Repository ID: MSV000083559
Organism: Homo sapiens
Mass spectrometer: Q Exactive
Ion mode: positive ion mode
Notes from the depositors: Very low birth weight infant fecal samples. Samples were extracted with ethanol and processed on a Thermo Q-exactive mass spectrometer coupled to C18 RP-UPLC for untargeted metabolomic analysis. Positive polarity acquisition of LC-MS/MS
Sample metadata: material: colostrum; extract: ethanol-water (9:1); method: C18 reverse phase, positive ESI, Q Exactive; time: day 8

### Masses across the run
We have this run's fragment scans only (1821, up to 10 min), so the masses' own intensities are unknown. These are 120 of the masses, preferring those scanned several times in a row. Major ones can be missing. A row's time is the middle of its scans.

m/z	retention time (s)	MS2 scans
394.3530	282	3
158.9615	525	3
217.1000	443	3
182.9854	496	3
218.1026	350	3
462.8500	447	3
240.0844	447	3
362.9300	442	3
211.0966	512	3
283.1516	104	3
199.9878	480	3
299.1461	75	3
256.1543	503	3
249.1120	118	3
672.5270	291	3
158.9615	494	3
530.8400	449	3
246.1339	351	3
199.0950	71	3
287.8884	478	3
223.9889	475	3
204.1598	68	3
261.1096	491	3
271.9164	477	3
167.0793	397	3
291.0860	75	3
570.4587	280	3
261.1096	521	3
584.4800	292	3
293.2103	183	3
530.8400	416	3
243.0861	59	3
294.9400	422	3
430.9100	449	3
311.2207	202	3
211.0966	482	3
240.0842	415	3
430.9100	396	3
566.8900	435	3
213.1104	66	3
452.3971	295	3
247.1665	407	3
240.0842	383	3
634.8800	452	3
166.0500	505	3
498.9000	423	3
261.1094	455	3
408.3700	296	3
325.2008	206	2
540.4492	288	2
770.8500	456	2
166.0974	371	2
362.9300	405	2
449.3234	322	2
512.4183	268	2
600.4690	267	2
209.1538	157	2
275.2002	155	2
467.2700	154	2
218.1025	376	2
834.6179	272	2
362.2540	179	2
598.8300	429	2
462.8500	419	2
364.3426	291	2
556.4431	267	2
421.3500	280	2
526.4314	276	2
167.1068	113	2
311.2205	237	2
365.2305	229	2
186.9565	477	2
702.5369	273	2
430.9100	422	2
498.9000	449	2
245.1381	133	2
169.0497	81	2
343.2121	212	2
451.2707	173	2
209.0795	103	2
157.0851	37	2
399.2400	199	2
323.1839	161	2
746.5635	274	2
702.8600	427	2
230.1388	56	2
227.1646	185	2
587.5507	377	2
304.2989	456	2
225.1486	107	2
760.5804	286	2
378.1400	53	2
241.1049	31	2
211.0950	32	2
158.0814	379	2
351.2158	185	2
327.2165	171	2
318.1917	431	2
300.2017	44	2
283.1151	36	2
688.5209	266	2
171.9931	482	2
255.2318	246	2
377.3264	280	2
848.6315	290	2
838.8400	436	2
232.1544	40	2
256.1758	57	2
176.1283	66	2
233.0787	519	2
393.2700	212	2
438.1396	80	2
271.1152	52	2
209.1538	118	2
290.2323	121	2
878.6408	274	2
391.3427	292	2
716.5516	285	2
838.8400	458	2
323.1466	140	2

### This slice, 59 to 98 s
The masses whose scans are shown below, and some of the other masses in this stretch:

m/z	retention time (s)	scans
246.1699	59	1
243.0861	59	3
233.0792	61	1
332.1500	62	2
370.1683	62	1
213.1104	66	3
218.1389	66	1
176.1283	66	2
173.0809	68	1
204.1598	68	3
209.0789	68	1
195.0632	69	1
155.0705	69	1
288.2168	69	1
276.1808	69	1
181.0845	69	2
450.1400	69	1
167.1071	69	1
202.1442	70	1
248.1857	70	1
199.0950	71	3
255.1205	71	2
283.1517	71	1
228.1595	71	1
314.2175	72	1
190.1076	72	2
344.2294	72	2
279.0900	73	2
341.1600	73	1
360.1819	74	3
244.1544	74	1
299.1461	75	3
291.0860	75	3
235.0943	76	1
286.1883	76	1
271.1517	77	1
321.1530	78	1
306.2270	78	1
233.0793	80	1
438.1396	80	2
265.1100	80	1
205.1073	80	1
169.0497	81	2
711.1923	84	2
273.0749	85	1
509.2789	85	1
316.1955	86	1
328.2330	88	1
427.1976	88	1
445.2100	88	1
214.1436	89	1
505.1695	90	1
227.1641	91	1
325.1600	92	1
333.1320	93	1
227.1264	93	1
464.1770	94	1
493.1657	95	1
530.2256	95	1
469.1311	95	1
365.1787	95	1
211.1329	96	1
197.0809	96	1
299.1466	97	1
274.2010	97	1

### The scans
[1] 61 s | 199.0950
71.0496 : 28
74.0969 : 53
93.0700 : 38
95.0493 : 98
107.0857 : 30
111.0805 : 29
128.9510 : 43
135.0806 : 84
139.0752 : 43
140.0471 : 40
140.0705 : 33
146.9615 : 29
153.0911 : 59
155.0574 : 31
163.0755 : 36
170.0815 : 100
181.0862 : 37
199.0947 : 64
Fragments with one fitting formula: 170.0815 C8H12NO3+, 135.0806 C9H11O+, 111.0805 C7H11O+, 107.0857 C8H11+, 95.0493 C6H7O+, 93.0700 C7H9+, 71.0496 C4H7O+.

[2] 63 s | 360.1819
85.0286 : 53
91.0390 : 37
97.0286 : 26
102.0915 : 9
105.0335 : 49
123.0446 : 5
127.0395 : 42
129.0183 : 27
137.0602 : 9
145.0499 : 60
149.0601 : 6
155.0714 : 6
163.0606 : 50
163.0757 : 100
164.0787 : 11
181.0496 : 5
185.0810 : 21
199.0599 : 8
[M+NH4]+ of C20H22O5; a weak lead is Di(propylene glycol) dibenzoate, CC(COCC(C)OC(=O)c1ccccc1)OC(=O)c1ccccc1 or something close to it. Estimated probability 0.63. Class: Benzene and substituted derivatives.
Possible structures for C20H22O5 [M+NH4]+ (probability):
- Di(propylene glycol) dibenzoate, CC(COCC(C)OC(=O)c1ccccc1)OC(=O)c1ccccc1 0.31
- 2-(2-benzoyloxypropoxy)propyl benzoate, CC(COC(=O)c1ccccc1)OCC(C)OC(=O)c1ccccc1 0.17
- 2-(1-benzoyloxypropan-2-yloxy)propyl benzoate, CC(COC(=O)c1ccccc1)OC(C)COC(=O)c1ccccc1 0.09
- 3-(3-benzoyloxypropoxy)propyl benzoate, O=C(OCCCOCCCOC(=O)c1ccccc1)c1ccccc1 0.05
- other 0.38
Assigned peaks:
- 85.0286 = C4H5O2+
- 91.0390 = C3H7O3+
- 97.0286 = C5H5O2+
- 105.0335 = C7H5O+
- 123.0446 = C7H7O2+
- 127.0395 = C6H7O3+
- 129.0183 = C5H5O4+
- 137.0602 = C8H9O2+
- 145.0499 = C6H9O4+
- 149.0601 = C9H9O2+
- 155.0714 = C8H11O3+
- 163.0606 = C6H11O5+ loss of C14H15N
- 163.0757 = C10H11O2+ loss of C10H15NO3
- 181.0496 = C9H9O4+ loss of C11H17NO
- 185.0810 = C9H13O4+ loss of C11H13NO
- 199.0599 = C9H11O5+ loss of C11H15N

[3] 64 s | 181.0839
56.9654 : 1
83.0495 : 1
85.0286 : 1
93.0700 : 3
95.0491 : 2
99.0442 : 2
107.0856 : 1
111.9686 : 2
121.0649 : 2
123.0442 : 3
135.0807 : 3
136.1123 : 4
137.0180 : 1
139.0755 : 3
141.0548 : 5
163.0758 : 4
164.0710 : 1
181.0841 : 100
Best ion formula, uncertain: C8H14NaO3+.

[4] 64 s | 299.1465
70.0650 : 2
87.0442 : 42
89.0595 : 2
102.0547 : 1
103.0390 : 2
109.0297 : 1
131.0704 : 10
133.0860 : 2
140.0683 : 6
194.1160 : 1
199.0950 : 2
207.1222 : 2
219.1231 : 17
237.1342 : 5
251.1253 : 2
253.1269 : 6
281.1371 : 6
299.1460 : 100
Precursor loses H2O to 281.1371. Fragments with one fitting formula: 131.0704 C6H11O3+, 103.0390 C4H7O3+, 89.0595 C4H9O2+, 87.0442 C4H7O2+. Ranked ion formulas (unconfirmed): C13H24NaO6+, score 0.34.

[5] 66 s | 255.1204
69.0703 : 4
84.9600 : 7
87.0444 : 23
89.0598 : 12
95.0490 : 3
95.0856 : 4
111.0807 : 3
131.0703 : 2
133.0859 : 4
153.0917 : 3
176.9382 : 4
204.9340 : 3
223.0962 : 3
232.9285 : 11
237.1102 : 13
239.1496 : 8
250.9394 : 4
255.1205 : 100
Best ion formula, uncertain: C11H20NaO5+. Estimated probability 0.61.
Assigned peaks:
- 69.0703 = C5H9+ loss of C6H11NaO5
- 87.0444 = C4H7O2+ loss of C7H13NaO3
- 89.0598 = C4H9O2+ loss of C7H11NaO3
- 95.0490 = C6H7O+
- 95.0856 = C7H11+ loss of C4H9NaO5
- 111.0807 = C7H11O+ loss of C4H9NaO4
- 131.0703 = C6H11O3+ loss of C5H9NaO2
- 133.0859 = C6H13O3+ loss of C5H7NaO2
- 153.0917 = C9H13O2+
- 237.1102 = C11H18NaO4+ loss of H2O
- 255.1205 = C11H20NaO5+ (precursor)

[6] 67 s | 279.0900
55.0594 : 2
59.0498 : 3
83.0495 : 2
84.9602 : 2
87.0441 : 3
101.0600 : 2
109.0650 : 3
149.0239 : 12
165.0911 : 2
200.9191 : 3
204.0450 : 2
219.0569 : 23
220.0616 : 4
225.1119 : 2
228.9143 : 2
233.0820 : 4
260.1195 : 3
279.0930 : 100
Ranked ion formulas (unconfirmed): C14H16ClN2O2+, score 0.53. If right, neutral C14H15ClN2O2, [M+H]+. If C14H16ClN2O2+: fragments: 219.0569 C13H12ClO+, 165.0911 C10H13O2+, 109.0650 C7H9O+, 101.0600 C5H9O2+, 87.0441 C4H7O2+, 83.0495 C5H7O+, 59.0498 C3H7O+.

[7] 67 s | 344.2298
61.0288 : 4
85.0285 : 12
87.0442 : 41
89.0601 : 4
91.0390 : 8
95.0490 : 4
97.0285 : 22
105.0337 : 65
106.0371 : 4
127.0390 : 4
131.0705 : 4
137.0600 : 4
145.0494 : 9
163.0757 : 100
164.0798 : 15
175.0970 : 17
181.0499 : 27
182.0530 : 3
Likely heptaethylene glycol, OCCOCCOCCOCCOCCOCCOCCO (C14H30O8, [M+NH4]+). Estimated probability 0.71.
Possible structures for C14H30O8 [M+NH4]+ (probability):
- heptaethylene glycol, OCCOCCOCCOCCOCCOCCOCCO 0.71
- other 0.29
Assigned peaks:
- 85.0285 = C4H5O2+
- 87.0442 = C4H7O2+
- 91.0390 = C3H7O3+
- 97.0285 = C5H5O2+
- 105.0337 = C7H5O+
- 145.0494 = C6H9O4+
- 163.0757 = C10H11O2+
- 175.0970 = C8H15O4+

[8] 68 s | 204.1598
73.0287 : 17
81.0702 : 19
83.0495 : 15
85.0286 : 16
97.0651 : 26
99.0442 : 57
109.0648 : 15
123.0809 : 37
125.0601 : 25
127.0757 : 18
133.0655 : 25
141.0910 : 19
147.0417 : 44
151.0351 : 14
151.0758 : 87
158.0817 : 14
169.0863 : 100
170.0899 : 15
Best ion formula, uncertain: C10H22NO3+. Much of the strong signal is not assigned to this ion.

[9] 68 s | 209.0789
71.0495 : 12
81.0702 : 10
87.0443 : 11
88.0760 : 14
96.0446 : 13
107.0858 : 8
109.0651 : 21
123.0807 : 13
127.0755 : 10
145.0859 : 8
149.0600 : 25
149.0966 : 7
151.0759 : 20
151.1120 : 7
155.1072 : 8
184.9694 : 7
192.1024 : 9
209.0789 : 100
Fragments with one fitting formula: 145.0859 C7H13O3+, 127.0755 C7H11O2+, 123.0807 C8H11O+, 109.0651 C7H9O+, 107.0858 C8H11+, 88.0760 C4H10NO+, 87.0443 C4H7O2+, 81.0702 C6H9+, 71.0495 C4H7O+.

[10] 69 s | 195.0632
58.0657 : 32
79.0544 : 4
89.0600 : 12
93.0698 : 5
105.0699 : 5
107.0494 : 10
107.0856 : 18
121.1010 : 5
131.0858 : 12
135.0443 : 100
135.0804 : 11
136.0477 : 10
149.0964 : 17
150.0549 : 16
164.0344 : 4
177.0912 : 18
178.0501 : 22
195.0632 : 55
Best ion formula, uncertain: C8H12NaO4+. This scan alone may not settle the call. Estimated probability 0.77.
Assigned peaks:
- 79.0544 = C6H7+ loss of C2H5NaO4
- 89.0600 = C4H9O2+ loss of C4H3NaO2
- 93.0698 = C7H9+ loss of CH3NaO4
- 107.0494 = C7H7O+
- 135.0443 = C8H7O2+
- 195.0632 = C8H12NaO4+ (precursor)

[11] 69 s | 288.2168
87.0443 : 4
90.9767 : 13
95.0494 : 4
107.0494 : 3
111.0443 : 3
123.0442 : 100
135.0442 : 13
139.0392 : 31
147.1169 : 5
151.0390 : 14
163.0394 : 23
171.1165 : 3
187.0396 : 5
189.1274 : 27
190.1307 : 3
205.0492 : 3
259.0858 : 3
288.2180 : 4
Best ion formula, uncertain: C15H30NO4+. This scan alone may not settle the call. Estimated probability 0.73.
Assigned peaks:
- 87.0443 = C4H7O2+
- 123.0442 = C7H7O2+
- 135.0442 = C8H7O2+
- 139.0392 = C7H7O3+
- 147.1169 = C11H15+
- 189.1274 = C13H17O+
- 288.2180 = C15H30NO4+ (precursor)

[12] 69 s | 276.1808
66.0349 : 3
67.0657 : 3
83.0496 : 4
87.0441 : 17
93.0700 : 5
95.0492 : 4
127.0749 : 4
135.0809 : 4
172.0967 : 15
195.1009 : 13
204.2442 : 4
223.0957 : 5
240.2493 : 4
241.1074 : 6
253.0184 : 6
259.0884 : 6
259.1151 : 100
Best ion formula, uncertain: C13H26NO5+. This scan alone may not settle the call. Much of the strong signal is not assigned to this ion.

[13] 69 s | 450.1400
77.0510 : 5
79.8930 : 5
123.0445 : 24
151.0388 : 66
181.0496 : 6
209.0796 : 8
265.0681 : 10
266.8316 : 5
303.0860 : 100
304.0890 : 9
Best ion formula, uncertain: C21H24NO10+. Estimated probability 0.52.
Assigned peaks:
- 123.0445 = C7H7O2+
- 151.0388 = C8H7O3+
- 181.0496 = C9H9O4+
- 303.0860 = C16H15O6+ loss of C5H9NO4

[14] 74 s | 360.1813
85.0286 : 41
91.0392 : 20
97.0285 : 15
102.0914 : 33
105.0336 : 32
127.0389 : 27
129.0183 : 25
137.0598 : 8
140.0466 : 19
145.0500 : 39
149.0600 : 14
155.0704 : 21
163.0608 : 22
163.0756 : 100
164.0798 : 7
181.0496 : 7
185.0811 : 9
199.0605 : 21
Best ion formula, uncertain: C20H26NO5+. Estimated probability 0.89. Class: Benzene and substituted derivatives. This scan alone may not settle the call.
Assigned peaks:
- 85.0286 = C4H5O2+
- 91.0392 = C3H7O3+
- 97.0285 = C5H5O2+
- 105.0336 = C7H5O+
- 127.0389 = C6H7O3+
- 129.0183 = C5H5O4+
- 137.0598 = C8H9O2+
- 140.0466 = C7H8O3+•
- 145.0500 = C6H9O4+
- 149.0600 = C9H9O2+
- 155.0704 = C8H11O3+
- 163.0608 = C6H11O5+ loss of C14H15N
- 163.0756 = C10H11O2+ loss of C10H15NO3
- 181.0496 = C9H9O4+ loss of C11H17NO
- 185.0811 = C9H13O4+ loss of C11H13NO
- 199.0605 = C9H11O5+ loss of C11H15N

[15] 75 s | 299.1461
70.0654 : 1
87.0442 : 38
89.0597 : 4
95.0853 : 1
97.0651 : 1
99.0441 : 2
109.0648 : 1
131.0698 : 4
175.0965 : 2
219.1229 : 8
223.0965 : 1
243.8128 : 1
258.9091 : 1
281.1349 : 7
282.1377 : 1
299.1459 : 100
Ion C13H24NaO6+, likely [M+Na]+ of C13H24O6; structure open. This scan alone may not settle the call. Estimated probability 0.74.
Assigned peaks:
- 87.0442 = C4H7O2+
- 89.0597 = C4H9O2+
- 99.0441 = C5H7O2+
- 131.0698 = C6H11O3+ loss of C7H13NaO3
- 175.0965 = C8H15O4+ loss of C5H9NaO2
- 219.1229 = C10H19O5+ loss of C3H5NaO
- 281.1349 = C13H22NaO5+ loss of H2O
- 299.1459 = C13H24NaO6+ (precursor)

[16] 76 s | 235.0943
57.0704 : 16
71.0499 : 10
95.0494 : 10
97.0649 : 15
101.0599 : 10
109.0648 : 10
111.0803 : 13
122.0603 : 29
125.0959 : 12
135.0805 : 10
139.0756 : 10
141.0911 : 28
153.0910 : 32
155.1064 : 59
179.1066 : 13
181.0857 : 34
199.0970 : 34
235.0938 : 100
Best ion formula, uncertain: C11H16NaO4+. Estimated probability 0.61.
Assigned peaks:
- 57.0704 = C4H9+ loss of C7H7NaO4
- 71.0499 = C4H7O+ loss of C7H9NaO3
- 95.0494 = C6H7O+ loss of C5H9NaO3
- 97.0649 = C6H9O+ loss of C5H7NaO3
- 101.0599 = C5H9O2+ loss of C6H7NaO2
- 109.0648 = C7H9O+ loss of C4H7NaO3
- 111.0803 = C7H11O+ loss of C4H5NaO3
- 125.0959 = C8H13O+ loss of C3H3NaO3
- 135.0805 = C9H11O+ loss of C2H5NaO3
- 139.0756 = C8H11O2+ loss of C3H5NaO2
- 141.0911 = C8H13O2+ loss of C3H3NaO2
- 153.0910 = C9H13O2+ loss of C2H3NaO2
- 155.1064 = C9H15O2+ loss of C2HNaO2
- 181.0857 = C10H13O3+ loss of CH3NaO
- 199.0970 = C10H15O4+ loss of CHNa
- 235.0938 = C11H16NaO4+ (precursor)

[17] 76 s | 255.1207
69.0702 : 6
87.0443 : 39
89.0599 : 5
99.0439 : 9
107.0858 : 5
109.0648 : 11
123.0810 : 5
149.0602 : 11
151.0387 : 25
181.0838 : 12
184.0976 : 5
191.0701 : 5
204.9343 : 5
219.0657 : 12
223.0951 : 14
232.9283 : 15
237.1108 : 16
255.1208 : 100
Ion C11H20NaO5+, likely [M+Na]+ of C11H20O5; structure open. This scan alone may not settle the call. Estimated probability 0.75.
Assigned peaks:
- 69.0702 = C5H9+ loss of C6H11NaO5
- 87.0443 = C4H7O2+ loss of C7H13NaO3
- 89.0599 = C4H9O2+ loss of C7H11NaO3
- 99.0439 = C5H7O2+ loss of C6H13NaO3
- 107.0858 = C8H11+
- 109.0648 = C7H9O+
- 123.0810 = C8H11O+
- 149.0602 = C9H9O2+
- 181.0838 = C8H14NaO3+ loss of C3H6O2
- 223.0951 = C10H16NaO4+ loss of CH4O
- 237.1108 = C11H18NaO4+ loss of H2O
- 255.1208 = C11H20NaO5+ (precursor)

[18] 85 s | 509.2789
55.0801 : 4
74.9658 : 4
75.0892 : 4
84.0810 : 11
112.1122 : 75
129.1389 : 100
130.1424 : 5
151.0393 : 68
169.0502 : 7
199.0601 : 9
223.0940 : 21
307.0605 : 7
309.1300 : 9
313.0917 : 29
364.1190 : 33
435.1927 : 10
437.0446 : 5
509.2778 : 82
Ion C28H37N4O5+, likely [M+H]+ of C28H36N4O5; structure open. This scan alone may not settle the call. Estimated probability 0.73.
Assigned peaks:
- 84.0810 = C5H10N+
- 112.1122 = C7H14N+
- 129.1389 = C7H17N2+
- 151.0393 = C8H7O3+
- 199.0601 = C9H11O5+
- 307.0605 = C18H11O5+
- 364.1190 = C21H18NO5+ loss of C7H19N3
- 435.1927 = C25H27N2O5+ loss of C3H10N2
- 509.2778 = C28H37N4O5+ (precursor)

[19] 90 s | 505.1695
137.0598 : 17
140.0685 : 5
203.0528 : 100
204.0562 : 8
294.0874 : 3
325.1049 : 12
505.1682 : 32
Putatively Hovetrichoside A (C23H30O11, [M+Na]+): COc1cc(C(CO)C(OC2OC(CO)C(O)C(O)C2O)c2ccc(O)c(OC)c2)ccc1O Stereochemistry is not determined.
Assigned peaks:
- 137.0598 = C8H9O2+
- 203.0528 = C6H12NaO6+
- 325.1049 = C17H18NaO5+ loss of C6H12O6
- 505.1682 = C23H30NaO11+ (precursor)

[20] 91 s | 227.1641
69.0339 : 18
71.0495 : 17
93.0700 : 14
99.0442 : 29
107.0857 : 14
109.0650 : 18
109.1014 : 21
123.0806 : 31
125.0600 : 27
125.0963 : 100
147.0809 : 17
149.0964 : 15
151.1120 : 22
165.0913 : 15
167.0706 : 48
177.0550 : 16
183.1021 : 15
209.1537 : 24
Ion C13H23O3+, likely [M+H]+ of C13H22O3; structure open. Estimated probability 0.93.
Assigned peaks:
- 69.0339 = C4H5O+ loss of C9H18O2
- 71.0495 = C4H7O+ loss of C9H16O2
- 93.0700 = C7H9+ loss of C6H14O3
- 99.0442 = C5H7O2+ loss of C8H16O
- 107.0857 = C8H11+ loss of C5H12O3
- 109.0650 = C7H9O+ loss of C6H14O2
- 109.1014 = C8H13+ loss of C5H10O3
- 123.0806 = C8H11O+ loss of C5H12O2
- 125.0600 = C7H9O2+ loss of C6H14O
- 125.0963 = C8H13O+ loss of C5H10O2
- 147.0809 = C10H11O+
- 149.0964 = C10H13O+
- 151.1120 = C10H15O+ loss of C3H8O2
- 165.0913 = C10H13O2+
- 183.1021 = C10H15O3+ loss of C3H8
- 209.1537 = C13H21O2+ loss of H2O

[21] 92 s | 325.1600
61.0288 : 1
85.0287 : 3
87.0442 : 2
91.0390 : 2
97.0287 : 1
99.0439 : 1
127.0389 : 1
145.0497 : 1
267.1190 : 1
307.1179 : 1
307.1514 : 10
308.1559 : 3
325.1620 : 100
Level 4: C12H24N2O8 | [M+H]+.
Assigned peaks:
- 61.0288 = C2H5O2+
- 85.0287 = C4H5O2+
- 87.0442 = C4H7O2+
- 91.0390 = C3H7O3+
- 97.0287 = C5H5O2+
- 99.0439 = C5H7O2+
- 127.0389 = C6H7O3+
- 145.0497 = C6H9O4+ loss of C6H16N2O4
- 267.1190 = C9H19N2O7+ loss of C3H6O
- 307.1514 = C12H23N2O7+ loss of H2O
- 325.1620 = C12H25N2O8+ (precursor)

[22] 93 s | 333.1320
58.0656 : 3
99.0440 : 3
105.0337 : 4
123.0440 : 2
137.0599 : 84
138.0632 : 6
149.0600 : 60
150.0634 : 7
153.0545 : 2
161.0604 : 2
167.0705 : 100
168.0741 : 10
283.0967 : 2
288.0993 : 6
The ion is C18H21O6+. Estimated probability 1.00.
Assigned peaks:
- 105.0337 = C7H5O+
- 137.0599 = C8H9O2+ loss of C10H12O4
- 149.0600 = C9H9O2+ loss of C9H12O4
- 167.0705 = C9H11O3+ loss of C9H10O3

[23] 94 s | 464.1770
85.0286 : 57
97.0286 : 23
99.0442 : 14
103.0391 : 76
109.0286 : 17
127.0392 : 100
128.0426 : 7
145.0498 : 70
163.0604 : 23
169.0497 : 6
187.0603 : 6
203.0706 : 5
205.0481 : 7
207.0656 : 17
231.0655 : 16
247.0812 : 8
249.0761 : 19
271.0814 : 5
[M+NH4]+ of C19H26O12; a weak lead is COc1cc(OC2OC(COC(=O)CC(C)(O)CC(=O)O)C(O)C(O)C2O)ccc1O or something close to it. Estimated probability 0.51.
Possible structures for C19H26O12 [M+NH4]+ (probability):
- COc1cc(OC2OC(COC(=O)CC(C)(O)CC(=O)O)C(O)C(O)C2O)ccc1O 0.28
- other 0.72
Assigned peaks:
- 85.0286 = C4H5O2+
- 97.0286 = C5H5O2+
- 99.0442 = C5H7O2+
- 103.0391 = C4H7O3+
- 109.0286 = C6H5O2+
- 127.0392 = C6H7O3+
- 145.0498 = C6H9O4+
- 163.0604 = C6H11O5+
- 169.0497 = C8H9O4+
- 187.0603 = C8H11O5+
- 203.0706 = C12H11O3+
- 207.0656 = C11H11O4+
- 231.0655 = C13H11O4+
- 247.0812 = C10H15O7+
- 249.0761 = C13H13O5+
- 271.0814 = C12H15O7+ loss of C7H15NO5

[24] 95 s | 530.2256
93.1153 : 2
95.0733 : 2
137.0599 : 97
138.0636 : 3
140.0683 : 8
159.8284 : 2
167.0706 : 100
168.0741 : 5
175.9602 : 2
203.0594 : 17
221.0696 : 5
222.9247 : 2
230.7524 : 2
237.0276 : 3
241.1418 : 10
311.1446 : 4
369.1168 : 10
Ion C24H36NO12+, likely [M+NH4]+ of C24H32O12; structure open. Estimated probability 0.96.
Assigned peaks:
- 137.0599 = C8H9O2+
- 167.0706 = C9H11O3+
- 369.1168 = C17H21O9+ loss of C7H15NO3

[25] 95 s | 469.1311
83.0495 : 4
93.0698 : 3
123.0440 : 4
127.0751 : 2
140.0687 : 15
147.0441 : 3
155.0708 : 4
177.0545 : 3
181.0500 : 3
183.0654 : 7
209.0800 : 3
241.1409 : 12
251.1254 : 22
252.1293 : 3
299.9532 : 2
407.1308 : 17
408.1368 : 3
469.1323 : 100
Comes out with scan 23, and the two masses fit one molecule, C19H26O12, as [M+NH4]+ there and [M+Na]+ here. The ion is then C19H26NaO12+.
Possible structures for C19H26O12 [M+Na]+ (probability):
- COc1cc(OC2OC(COC(=O)CC(C)(O)CC(=O)O)C(O)C(O)C2O)ccc1O 0.53
- other 0.47
Assigned peaks:
- 83.0495 = C5H7O+
- 93.0698 = C7H9+
- 123.0440 = C7H7O2+
- 127.0751 = C7H11O2+
- 147.0441 = C9H7O2+
- 155.0708 = C8H11O3+
- 177.0545 = C10H9O3+
- 181.0500 = C9H9O4+
- 183.0654 = C9H11O4+
- 209.0800 = C11H13O4+
- 241.1409 = C11H22NaO4+
- 251.1254 = C12H20NaO4+
- 407.1308 = C18H24NaO9+ loss of CH2O3
- 469.1323 = C19H26NaO12+ (precursor)

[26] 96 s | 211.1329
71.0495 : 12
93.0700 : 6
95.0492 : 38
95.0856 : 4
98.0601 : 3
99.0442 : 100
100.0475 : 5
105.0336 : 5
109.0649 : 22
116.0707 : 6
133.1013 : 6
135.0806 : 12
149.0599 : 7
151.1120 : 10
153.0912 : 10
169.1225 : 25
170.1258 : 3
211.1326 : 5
The ion is C12H19O3+. Estimated probability 1.00.
Assigned peaks:
- 71.0495 = C4H7O+ loss of C8H12O2
- 93.0700 = C7H9+ loss of C5H10O3
- 95.0492 = C6H7O+ loss of C6H12O2
- 95.0856 = C7H11+ loss of C5H8O3
- 99.0442 = C5H7O2+ loss of C7H12O
- 105.0336 = C7H5O+
- 109.0649 = C7H9O+ loss of C5H10O2
- 133.1013 = C10H13+ loss of C2H6O3
- 135.0806 = C9H11O+ loss of C3H8O2
- 149.0599 = C9H9O2+
- 151.1120 = C10H15O+ loss of C2H4O2
- 153.0912 = C9H13O2+ loss of C3H6O
- 169.1225 = C10H17O2+ loss of C2H2O
- 211.1326 = C12H19O3+ (precursor)

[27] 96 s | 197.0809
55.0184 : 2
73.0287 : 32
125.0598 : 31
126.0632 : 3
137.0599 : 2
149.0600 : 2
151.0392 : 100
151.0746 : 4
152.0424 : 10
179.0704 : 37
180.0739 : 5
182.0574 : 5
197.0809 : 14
The ion is C10H13O4+. Estimated probability 1.00.
Assigned peaks:
- 73.0287 = C3H5O2+ loss of C7H8O2
- 125.0598 = C7H9O2+ loss of C3H4O2
- 151.0392 = C8H7O3+ loss of C2H6O
- 151.0746 = C9H11O2+ loss of CH2O2
- 179.0704 = C10H11O3+ loss of H2O
- 197.0809 = C10H13O4+ (precursor)

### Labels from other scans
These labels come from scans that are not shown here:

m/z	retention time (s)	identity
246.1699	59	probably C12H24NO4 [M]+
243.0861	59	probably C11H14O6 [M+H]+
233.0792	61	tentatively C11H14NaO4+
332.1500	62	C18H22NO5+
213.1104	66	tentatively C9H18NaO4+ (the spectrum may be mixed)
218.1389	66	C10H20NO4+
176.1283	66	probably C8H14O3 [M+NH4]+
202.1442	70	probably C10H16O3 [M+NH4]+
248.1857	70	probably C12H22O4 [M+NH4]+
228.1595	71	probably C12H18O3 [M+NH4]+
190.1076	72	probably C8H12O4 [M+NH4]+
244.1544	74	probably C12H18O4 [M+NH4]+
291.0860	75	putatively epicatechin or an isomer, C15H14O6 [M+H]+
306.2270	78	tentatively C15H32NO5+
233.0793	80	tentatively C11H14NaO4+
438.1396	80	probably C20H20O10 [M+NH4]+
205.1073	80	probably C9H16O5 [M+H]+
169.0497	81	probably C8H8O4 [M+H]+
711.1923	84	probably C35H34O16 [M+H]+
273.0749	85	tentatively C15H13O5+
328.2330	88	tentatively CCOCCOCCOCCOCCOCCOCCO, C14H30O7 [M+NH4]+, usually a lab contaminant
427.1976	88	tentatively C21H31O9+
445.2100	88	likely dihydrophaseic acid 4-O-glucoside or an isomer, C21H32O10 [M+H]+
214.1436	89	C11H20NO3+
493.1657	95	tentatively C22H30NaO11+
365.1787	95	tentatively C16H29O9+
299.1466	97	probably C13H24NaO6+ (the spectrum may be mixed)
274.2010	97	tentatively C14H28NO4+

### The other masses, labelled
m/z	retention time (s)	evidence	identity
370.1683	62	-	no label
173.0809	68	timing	probably [M+H]+ of the molecule that gives 190.1076 (C8H12O4)
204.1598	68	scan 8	tentatively C10H22NO3+ (the spectrum may be mixed)
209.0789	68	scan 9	no label
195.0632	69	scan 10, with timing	probably [M+Na]+ of the molecule that gives 190.1076 (C8H12O4)
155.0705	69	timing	probably [M+H-H2O]+ of the molecule that gives 190.1076 (C8H12O4)
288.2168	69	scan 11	tentatively C15H30NO4+
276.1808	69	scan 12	tentatively C13H26NO5+ (the spectrum may be mixed)
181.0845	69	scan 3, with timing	probably [M+Na]+ of the molecule that gives 176.1283 (C8H14O3)
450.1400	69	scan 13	tentatively C21H24NO10+
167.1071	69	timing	probably [M+H-H2O]+ of the molecule that gives 202.1442 (C10H16O3)
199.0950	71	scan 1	no label
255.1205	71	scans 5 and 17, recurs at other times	probably C11H20O5 [M+Na]+ (perhaps background, or a peak's tail)
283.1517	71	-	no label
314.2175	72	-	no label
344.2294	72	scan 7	likely heptaethylene glycol, C14H30O8 [M+NH4]+, usually a lab contaminant
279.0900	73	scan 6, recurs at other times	no label (perhaps background, or a peak's tail)
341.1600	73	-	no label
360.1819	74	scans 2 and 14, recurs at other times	tentatively Di(propylene glycol) dibenzoate or an isomer, C20H22O5 [M+NH4]+, usually a lab contaminant (perhaps background, or a peak's tail)
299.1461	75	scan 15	probably C13H24O6 [M+Na]+
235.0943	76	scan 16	tentatively C11H16NaO4+
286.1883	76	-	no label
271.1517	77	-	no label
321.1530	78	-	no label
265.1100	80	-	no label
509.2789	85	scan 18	probably C28H36N4O5 [M+H]+
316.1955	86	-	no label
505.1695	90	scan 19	putatively Hovetrichoside A or an isomer, C23H30O11 [M+Na]+
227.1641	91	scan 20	probably C13H22O3 [M+H]+
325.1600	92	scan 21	probably C12H24N2O8 [M+H]+
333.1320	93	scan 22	C18H21O6+
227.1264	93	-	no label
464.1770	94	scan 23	tentatively COc1cc(OC2OC(COC(=O)CC(C)(O)CC(=O)O)C(O)C(O)C2O)ccc1O or an isomer, C19H26O12 [M+NH4]+
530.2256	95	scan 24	probably C24H32O12 [M+NH4]+
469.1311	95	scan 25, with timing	probably [M+Na]+ of the molecule that gives 464.1770 (C19H26O12)
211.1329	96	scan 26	C12H19O3+
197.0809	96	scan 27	C10H13O4+

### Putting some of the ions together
- At 66 s, 2 masses probably come from one molecule, C8H14O3: 176.1283 [M+NH4]+ and 181.0845 [M+Na]+.
- At 70 s, 2 masses probably come from one molecule, C10H16O3: 202.1442 [M+NH4]+ and 167.1071 [M+H-H2O]+.
- At 72 s, 4 masses probably come from one molecule, C8H12O4: 190.1076 [M+NH4]+, 173.0809 [M+H]+, 195.0632 [M+Na]+ and 155.0705 [M+H-H2O]+.
- At 94 s, 2 masses probably come from one molecule, tentatively COc1cc(OC2OC(COC(=O)CC(C)(O)CC(=O)O)C(O)C(O)C2O)ccc1O or an isomer (C19H26O12): 464.1770 [M+NH4]+ and 469.1311 [M+Na]+.